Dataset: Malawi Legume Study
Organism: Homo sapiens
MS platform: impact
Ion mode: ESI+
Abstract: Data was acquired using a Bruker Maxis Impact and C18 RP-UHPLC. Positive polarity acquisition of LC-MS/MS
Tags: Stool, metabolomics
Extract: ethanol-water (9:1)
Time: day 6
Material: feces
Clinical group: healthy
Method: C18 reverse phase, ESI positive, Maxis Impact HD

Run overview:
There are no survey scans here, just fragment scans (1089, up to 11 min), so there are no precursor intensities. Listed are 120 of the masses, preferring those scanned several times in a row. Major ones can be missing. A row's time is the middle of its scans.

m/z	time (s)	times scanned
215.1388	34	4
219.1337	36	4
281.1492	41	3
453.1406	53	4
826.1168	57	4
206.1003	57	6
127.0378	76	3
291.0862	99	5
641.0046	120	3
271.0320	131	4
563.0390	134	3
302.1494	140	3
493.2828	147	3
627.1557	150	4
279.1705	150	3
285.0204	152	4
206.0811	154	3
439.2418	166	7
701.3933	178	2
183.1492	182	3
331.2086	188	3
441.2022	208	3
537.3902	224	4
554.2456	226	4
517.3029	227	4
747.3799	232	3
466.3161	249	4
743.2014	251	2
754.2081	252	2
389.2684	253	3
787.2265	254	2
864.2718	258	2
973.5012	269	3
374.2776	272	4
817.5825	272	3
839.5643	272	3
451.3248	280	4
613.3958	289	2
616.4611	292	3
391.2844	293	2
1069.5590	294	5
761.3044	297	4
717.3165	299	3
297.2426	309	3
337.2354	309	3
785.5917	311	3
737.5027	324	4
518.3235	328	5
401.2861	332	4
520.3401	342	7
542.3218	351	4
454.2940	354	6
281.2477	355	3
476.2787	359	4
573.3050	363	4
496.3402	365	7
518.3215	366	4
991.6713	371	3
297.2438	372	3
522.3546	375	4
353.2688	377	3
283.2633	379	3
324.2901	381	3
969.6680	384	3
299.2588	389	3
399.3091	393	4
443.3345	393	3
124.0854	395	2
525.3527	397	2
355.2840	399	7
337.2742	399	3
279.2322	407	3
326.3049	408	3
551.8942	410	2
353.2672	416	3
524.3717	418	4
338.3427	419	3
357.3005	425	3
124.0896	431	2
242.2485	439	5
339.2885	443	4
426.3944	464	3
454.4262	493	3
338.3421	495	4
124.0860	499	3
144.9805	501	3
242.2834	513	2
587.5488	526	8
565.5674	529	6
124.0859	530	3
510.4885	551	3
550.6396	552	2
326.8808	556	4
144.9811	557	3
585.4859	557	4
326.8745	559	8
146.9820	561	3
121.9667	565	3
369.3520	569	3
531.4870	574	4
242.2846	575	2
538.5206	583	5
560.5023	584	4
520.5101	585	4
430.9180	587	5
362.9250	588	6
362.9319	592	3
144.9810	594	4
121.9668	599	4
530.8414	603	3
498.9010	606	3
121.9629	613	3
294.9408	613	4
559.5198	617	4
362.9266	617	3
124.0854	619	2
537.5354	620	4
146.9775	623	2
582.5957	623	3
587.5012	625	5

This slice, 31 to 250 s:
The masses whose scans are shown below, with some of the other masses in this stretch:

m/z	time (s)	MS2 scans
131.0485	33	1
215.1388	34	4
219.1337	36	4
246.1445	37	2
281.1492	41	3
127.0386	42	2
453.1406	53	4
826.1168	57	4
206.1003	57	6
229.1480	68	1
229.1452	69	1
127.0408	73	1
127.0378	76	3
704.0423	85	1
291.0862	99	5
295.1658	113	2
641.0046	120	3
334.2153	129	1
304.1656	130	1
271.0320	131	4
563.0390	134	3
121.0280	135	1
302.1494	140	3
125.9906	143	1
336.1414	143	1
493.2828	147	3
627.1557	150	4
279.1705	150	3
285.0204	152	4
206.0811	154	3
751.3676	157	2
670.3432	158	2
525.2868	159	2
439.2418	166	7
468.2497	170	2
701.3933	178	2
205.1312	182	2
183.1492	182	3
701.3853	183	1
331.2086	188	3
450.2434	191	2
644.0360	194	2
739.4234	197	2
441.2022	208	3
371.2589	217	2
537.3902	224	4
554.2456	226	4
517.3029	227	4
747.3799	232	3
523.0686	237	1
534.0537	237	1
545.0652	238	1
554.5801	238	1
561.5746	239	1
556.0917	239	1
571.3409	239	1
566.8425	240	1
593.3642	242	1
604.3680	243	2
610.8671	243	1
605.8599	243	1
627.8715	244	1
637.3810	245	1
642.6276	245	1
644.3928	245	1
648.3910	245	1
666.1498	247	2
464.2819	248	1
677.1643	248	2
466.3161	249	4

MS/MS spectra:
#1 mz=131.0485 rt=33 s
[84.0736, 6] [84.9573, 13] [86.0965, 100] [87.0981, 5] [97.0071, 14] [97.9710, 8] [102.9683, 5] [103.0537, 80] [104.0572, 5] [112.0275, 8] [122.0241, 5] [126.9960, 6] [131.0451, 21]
Losses from the precursor: CO to 103.0537. No confident formula. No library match.

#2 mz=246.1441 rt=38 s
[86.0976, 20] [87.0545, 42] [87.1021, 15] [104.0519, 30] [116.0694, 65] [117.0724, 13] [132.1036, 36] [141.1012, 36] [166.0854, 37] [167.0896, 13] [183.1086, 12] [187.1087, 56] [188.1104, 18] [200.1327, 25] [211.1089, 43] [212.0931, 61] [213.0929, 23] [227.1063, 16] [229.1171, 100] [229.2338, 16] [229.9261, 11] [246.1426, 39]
Tentatively Asparaginyl-Isoleucine, CCC(C)C(NC(=O)C(N)CC(N)=O)C(=O)O or a related isomer (C10H19N3O4, [M+H]+). Confidence 0.56. Likely class: Carboxylic acids and derivatives.
Chance of each structure for C10H19N3O4 [M+H]+:
Asparaginyl-Isoleucine, CCC(C)C(NC(=O)C(N)CC(N)=O)C(=O)O (0.45)
Asn-Leu, CC(C)CC(NC(=O)C(N)CC(N)=O)C(=O)O (0.08)
none of these (0.47)
Fragment ions:
86.0976: C5H12N+
87.0545: C3H7N2O+
116.0694: C5H10NO2+
141.1012: C7H13N2O+
166.0854: C9H12NO2+
187.1087: C8H15N2O3+ loss of C2H5NO
211.1089: C10H15N2O3+ loss of H2O + NH3
229.1171: C10H17N2O4+ loss of NH3
246.1426: C10H20N3O4+ precursor

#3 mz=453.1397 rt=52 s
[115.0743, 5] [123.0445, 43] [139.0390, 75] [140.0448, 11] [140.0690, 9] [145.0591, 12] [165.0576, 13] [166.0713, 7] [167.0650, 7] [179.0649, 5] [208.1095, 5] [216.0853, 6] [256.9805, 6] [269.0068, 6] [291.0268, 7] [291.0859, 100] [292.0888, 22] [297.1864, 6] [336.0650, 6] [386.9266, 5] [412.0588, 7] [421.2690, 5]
Tentatively Catechin 7-O-glucopyranoside, OCC1OC(Oc2cc(O)c3c(c2)OC(c2ccc(O)c(O)c2)C(O)C3)C(O)C(O)C1O or a related isomer (C21H24O11, [M+H]+). Confidence 0.50. Likely class: Flavonoids.
Chance of each structure for C21H24O11 [M+H]+:
Catechin 7-O-glucopyranoside, OCC1OC(Oc2cc(O)c3c(c2)OC(c2ccc(O)c(O)c2)C(O)C3)C(O)C(O)C1O (0.34)
Catechin-5-O-glucoside, OCC1OC(Oc2cc(O)cc3c2CC(O)C(c2ccc(O)c(O)c2)O3)C(O)C(O)C1O (0.11)
Catechin 3-O-glucose, OCC1OC(OC2Cc3c(O)cc(O)cc3OC2c2ccc(O)c(O)c2)C(O)C(O)C1O (0.06)
OCC1OC(Oc2cc(O)c3c(c2)OC(c2cc(O)cc(O)c2)C(O)C3)C(O)C(O)C1O (0.05)
none of these (0.44)
Fragment ions:
115.0743: C6H11O2+
123.0445: C7H7O2+
139.0390: C7H7O3+
291.0859: C15H15O6+

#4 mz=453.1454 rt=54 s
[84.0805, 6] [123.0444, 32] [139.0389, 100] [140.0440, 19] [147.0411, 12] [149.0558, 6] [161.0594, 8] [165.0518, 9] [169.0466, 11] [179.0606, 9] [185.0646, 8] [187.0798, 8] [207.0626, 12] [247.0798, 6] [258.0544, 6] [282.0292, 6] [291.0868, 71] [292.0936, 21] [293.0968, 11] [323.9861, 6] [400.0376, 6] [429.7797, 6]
Fragments with one fitting formula: 84.0805 C5H10N+. Candidate ion formulas, none certain: C19H25N4O7S+ 0.09. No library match.

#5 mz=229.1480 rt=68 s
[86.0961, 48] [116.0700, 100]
Fragments with one fitting formula: 86.0961 C5H12N+. Often a marker: 86.0961 (leucine or isoleucine immonium); isomers are possible. No confident formula. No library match.

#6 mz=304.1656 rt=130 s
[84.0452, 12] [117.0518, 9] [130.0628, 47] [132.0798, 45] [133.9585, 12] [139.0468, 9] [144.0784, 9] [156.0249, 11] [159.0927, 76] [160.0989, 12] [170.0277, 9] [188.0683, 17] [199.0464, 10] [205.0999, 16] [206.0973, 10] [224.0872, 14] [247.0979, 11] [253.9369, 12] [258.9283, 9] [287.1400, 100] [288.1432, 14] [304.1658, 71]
Ion C16H22N3O3+, likely [M+H]+ of C16H21N3O3; structure open. Confidence 0.76. Likely class: Carboxylic acids and derivatives.
Chance of each structure for C16H21N3O3 [M+H]+:
tryptophylvaline, CC(C)C(NC(=O)C(N)Cc1c[nH]c2ccccc12)C(=O)O (0.11)
2-(2-aminopentanoylamino)-3-(1H-indol-3-yl)propanoic acid, CCCC(N)C(=O)NC(Cc1c[nH]c2ccccc12)C(=O)O (0.06)
COC(=O)C(C)(C)NC(=O)C(N)Cc1c[nH]c2ccccc12 (in silico) (0.06)
CCCC(NC(=O)C(N)Cc1c[nH]c2ccccc12)C(=O)O (in silico) (0.04)
Val-trp, CC(C)C(N)C(=O)NC(Cc1c[nH]c2ccccc12)C(=O)O (0.04)
none of these (0.69)
Fragment ions:
84.0452: C4H6NO+
132.0798: C9H10N+
159.0927: C10H11N2+
206.0973: C15H12N+
287.1400: C16H19N2O3+ loss of NH3
304.1658: C16H22N3O3+ precursor

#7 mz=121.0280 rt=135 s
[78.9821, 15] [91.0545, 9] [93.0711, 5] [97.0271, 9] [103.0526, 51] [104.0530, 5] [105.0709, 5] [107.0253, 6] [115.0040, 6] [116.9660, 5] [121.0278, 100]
Losses from the precursor: C3H6 to 78.9821. No confident formula. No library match.

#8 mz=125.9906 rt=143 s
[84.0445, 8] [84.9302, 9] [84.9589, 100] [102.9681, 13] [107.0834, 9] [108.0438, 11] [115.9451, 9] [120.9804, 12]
Likely inorganic or metal-containing ion. Confidence 0.80.

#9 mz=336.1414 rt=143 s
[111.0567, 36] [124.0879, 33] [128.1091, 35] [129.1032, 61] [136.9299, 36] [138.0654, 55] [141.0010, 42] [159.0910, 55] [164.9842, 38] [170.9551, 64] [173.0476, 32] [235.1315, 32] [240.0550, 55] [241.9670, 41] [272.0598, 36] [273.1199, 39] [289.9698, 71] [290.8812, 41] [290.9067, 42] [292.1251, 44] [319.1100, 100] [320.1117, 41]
Fragments with one fitting formula: 129.1032 C6H13N2O+. No confident formula. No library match.

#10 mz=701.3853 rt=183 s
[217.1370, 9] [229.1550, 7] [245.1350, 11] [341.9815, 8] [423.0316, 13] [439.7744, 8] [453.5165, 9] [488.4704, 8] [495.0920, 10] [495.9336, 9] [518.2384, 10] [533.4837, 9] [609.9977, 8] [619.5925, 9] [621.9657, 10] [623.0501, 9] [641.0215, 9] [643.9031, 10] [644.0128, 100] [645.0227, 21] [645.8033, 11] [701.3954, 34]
No confident formula. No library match.

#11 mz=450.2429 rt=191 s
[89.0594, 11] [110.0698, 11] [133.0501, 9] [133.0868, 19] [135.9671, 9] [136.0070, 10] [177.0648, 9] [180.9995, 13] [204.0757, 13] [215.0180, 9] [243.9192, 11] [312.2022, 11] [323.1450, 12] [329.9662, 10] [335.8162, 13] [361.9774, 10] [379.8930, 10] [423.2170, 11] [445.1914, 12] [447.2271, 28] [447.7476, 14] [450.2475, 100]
Fragments with one fitting formula: 89.0594 C4H9O2+. Often a marker: 89.0594 (polyethylene glycol unit); isomers are possible. No confident formula. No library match.

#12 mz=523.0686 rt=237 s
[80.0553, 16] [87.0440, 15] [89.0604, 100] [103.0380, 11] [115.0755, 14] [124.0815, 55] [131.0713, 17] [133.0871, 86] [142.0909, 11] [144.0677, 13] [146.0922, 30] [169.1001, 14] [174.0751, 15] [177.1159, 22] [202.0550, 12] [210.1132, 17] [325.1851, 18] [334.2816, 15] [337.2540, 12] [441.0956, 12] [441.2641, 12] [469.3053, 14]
Fragments with one fitting formula: 103.0380 C4H7O3+, 89.0604 C4H9O2+, 87.0440 C4H7O2+. Often a marker: 89.0604 (polyethylene glycol unit); isomers are possible. No confident formula. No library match.

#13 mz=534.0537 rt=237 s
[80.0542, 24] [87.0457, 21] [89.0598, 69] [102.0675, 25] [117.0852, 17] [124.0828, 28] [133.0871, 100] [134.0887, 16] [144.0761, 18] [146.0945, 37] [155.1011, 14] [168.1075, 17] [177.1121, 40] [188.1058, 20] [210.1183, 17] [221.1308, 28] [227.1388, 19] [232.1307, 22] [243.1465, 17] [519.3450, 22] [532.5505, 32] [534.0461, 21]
Fragments with one fitting formula: 144.0761 C5H10N3O2+, 89.0598 C4H9O2+. Often a marker: 89.0598 (polyethylene glycol unit); isomers are possible. No confident formula. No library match.

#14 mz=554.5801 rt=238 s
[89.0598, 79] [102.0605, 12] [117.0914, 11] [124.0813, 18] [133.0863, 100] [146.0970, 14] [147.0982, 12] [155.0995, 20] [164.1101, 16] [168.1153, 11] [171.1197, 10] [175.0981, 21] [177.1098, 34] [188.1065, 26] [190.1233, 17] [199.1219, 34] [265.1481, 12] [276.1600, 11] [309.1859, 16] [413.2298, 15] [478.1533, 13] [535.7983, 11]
Fragments with one fitting formula: 146.0970 C10H12N+, 89.0598 C4H9O2+. Often a marker: 89.0598 (polyethylene glycol unit); isomers are possible. No confident formula. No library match.

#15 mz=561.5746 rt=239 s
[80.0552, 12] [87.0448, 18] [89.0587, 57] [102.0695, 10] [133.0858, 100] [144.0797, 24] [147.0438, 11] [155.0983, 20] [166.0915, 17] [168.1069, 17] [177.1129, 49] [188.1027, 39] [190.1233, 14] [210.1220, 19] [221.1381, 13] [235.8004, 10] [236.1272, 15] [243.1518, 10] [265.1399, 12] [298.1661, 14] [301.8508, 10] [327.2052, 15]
Fragments with one fitting formula: 89.0587 C4H9O2+, 87.0448 C4H7O2+. Often a marker: 89.0587 (polyethylene glycol unit); isomers are possible. No confident formula. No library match.

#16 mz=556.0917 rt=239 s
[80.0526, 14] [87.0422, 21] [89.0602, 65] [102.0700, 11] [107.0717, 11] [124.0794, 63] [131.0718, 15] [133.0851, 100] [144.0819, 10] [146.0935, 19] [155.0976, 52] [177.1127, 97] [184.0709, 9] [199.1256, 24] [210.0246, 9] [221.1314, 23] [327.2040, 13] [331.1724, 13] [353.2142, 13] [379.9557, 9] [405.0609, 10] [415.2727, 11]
Fragments with one fitting formula: 144.0819 C10H10N+, 89.0602 C4H9O2+. Often a marker: 89.0602 (polyethylene glycol unit); isomers are possible. No confident formula. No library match.

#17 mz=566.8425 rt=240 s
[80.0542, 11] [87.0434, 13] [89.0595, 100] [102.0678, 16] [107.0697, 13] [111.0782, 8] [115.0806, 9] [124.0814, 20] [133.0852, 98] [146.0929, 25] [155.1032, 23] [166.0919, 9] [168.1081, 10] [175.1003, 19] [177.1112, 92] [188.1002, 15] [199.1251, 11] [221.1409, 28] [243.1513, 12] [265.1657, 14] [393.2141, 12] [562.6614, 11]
Fragments with one fitting formula: 107.0697 C4H11O3+, 89.0595 C4H9O2+, 87.0434 C4H7O2+. Often a marker: 89.0595 (polyethylene glycol unit); isomers are possible. No confident formula. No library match.

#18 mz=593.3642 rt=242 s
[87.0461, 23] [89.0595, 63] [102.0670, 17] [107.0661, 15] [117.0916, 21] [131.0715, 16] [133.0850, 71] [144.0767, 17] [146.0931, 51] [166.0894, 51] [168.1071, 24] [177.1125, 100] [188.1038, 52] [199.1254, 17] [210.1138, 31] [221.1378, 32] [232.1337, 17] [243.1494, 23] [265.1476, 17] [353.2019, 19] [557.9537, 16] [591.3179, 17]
Fragments with one fitting formula: 89.0595 C4H9O2+. Often a marker: 89.0595 (polyethylene glycol unit); isomers are possible. No confident formula. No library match.

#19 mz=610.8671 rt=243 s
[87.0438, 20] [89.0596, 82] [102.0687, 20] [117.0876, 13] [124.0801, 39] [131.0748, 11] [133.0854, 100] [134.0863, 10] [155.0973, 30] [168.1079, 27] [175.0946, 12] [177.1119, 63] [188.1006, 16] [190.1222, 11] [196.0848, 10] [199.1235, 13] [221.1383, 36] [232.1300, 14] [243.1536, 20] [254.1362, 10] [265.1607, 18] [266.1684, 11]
Fragments with one fitting formula: 89.0596 C4H9O2+, 87.0438 C4H7O2+. Often a marker: 89.0596 (polyethylene glycol unit); isomers are possible. No confident formula. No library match.

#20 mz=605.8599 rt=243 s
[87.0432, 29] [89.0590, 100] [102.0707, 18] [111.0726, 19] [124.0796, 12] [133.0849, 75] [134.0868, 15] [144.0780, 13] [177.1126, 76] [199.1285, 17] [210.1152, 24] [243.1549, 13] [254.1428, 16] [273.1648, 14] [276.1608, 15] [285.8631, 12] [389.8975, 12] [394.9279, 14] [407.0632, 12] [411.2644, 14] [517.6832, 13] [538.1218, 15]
Fragments with one fitting formula: 89.0590 C4H9O2+, 87.0432 C4H7O2+. Often a marker: 89.0590 (polyethylene glycol unit); isomers are possible. No confident formula. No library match.

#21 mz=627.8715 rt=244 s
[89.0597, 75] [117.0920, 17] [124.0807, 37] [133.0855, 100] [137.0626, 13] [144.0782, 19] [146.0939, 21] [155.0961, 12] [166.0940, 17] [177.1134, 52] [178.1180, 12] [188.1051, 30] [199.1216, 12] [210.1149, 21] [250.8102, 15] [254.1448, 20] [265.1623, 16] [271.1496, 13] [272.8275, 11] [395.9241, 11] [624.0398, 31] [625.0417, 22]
Fragments with one fitting formula: 117.0920 C6H13O2+, 89.0597 C4H9O2+. Often a marker: 89.0597 (polyethylene glycol unit); isomers are possible. No confident formula. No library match.

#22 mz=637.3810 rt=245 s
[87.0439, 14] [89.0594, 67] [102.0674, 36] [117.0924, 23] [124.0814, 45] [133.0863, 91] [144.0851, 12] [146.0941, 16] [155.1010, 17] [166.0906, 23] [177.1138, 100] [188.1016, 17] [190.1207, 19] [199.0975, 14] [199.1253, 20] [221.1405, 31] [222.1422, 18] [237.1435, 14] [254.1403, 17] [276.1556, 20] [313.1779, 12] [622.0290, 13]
Composition C31H57O13+; not identified further.

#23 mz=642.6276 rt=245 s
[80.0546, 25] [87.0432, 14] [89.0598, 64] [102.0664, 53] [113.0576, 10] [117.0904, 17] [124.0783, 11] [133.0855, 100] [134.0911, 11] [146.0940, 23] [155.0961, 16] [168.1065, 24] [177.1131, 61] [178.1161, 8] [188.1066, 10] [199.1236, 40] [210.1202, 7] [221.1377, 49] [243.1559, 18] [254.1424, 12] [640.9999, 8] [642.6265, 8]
Fragments with one fitting formula: 89.0598 C4H9O2+, 87.0432 C4H7O2+. Often a marker: 89.0598 (polyethylene glycol unit); isomers are possible. No confident formula. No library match.

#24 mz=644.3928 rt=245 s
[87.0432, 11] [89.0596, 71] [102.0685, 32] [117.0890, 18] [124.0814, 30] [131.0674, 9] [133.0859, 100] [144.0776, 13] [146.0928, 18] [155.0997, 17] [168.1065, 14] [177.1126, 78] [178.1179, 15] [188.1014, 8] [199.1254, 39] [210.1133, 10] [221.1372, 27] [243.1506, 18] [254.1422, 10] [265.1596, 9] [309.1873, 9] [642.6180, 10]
Fragments with one fitting formula: 89.0596 C4H9O2+, 87.0432 C4H7O2+. Often a marker: 89.0596 (polyethylene glycol unit); isomers are possible. No confident formula. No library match.

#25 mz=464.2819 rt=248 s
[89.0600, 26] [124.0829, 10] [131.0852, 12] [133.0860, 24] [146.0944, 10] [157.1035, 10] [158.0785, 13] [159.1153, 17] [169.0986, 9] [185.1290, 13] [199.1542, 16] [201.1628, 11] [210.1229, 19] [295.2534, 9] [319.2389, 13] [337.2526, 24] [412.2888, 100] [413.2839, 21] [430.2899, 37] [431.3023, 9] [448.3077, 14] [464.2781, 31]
Ion formula probably C26H42NO4S+. A better scan would help confirm this.

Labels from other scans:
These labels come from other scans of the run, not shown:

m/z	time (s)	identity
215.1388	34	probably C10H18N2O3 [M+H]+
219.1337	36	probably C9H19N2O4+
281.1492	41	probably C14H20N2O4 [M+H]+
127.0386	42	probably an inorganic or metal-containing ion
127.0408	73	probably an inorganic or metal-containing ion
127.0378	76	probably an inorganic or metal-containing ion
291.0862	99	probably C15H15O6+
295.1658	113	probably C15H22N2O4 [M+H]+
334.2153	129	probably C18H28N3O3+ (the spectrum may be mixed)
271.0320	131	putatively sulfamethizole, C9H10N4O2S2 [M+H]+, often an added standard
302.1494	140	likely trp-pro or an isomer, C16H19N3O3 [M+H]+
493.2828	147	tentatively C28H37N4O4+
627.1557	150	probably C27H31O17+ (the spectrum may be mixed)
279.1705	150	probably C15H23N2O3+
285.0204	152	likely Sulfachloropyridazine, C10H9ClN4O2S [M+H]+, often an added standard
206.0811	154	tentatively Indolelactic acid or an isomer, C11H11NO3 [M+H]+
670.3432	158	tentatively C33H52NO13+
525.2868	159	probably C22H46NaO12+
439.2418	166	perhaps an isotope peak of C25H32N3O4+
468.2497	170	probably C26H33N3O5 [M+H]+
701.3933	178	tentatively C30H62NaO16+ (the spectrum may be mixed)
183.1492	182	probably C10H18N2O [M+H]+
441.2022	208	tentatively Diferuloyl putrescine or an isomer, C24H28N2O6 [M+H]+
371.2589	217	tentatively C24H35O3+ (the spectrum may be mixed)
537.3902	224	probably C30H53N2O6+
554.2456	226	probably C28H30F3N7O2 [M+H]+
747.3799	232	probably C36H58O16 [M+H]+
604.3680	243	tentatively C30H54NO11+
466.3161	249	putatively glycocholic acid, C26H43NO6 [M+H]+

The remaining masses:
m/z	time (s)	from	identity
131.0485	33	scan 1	unassigned
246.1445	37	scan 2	tentatively Asparaginyl-Isoleucine or an isomer, C10H19N3O4 [M+H]+
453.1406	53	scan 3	tentatively Catechin 7-O-glucopyranoside or an isomer, C21H24O11 [M+H]+
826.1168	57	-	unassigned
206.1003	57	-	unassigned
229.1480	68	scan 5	unassigned
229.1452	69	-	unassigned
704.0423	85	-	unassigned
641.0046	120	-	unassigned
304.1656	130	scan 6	probably C16H21N3O3 [M+H]+
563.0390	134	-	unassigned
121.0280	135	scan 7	unassigned
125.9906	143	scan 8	probably an inorganic or metal-containing ion
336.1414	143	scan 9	unassigned
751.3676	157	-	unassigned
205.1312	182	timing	probably [M+Na]+ of the molecule that gives 183.1492 (C10H18N2O)
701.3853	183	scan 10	unassigned
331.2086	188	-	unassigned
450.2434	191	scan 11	unassigned
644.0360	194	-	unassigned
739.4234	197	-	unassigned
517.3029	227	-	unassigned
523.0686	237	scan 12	unassigned
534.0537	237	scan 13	unassigned
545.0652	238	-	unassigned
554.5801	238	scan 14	unassigned
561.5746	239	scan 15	unassigned
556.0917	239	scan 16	unassigned
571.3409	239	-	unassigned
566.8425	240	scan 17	unassigned
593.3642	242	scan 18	unassigned
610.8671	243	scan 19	unassigned
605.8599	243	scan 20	unassigned
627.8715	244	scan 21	unassigned
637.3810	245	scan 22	probably C31H57O13+
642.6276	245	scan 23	unassigned
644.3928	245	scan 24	unassigned
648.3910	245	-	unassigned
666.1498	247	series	likely an ethoxylated polymer, in a series 44.026 Da apart in neutral mass
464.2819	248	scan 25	tentatively C26H42NO4S+
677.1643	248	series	likely an ethoxylated polymer, in a series 44.026 Da apart in neutral mass

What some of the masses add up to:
- At 182 s, 2 masses probably come from one molecule, C10H18N2O: 183.1492 [M+H]+ and 205.1312 [M+Na]+.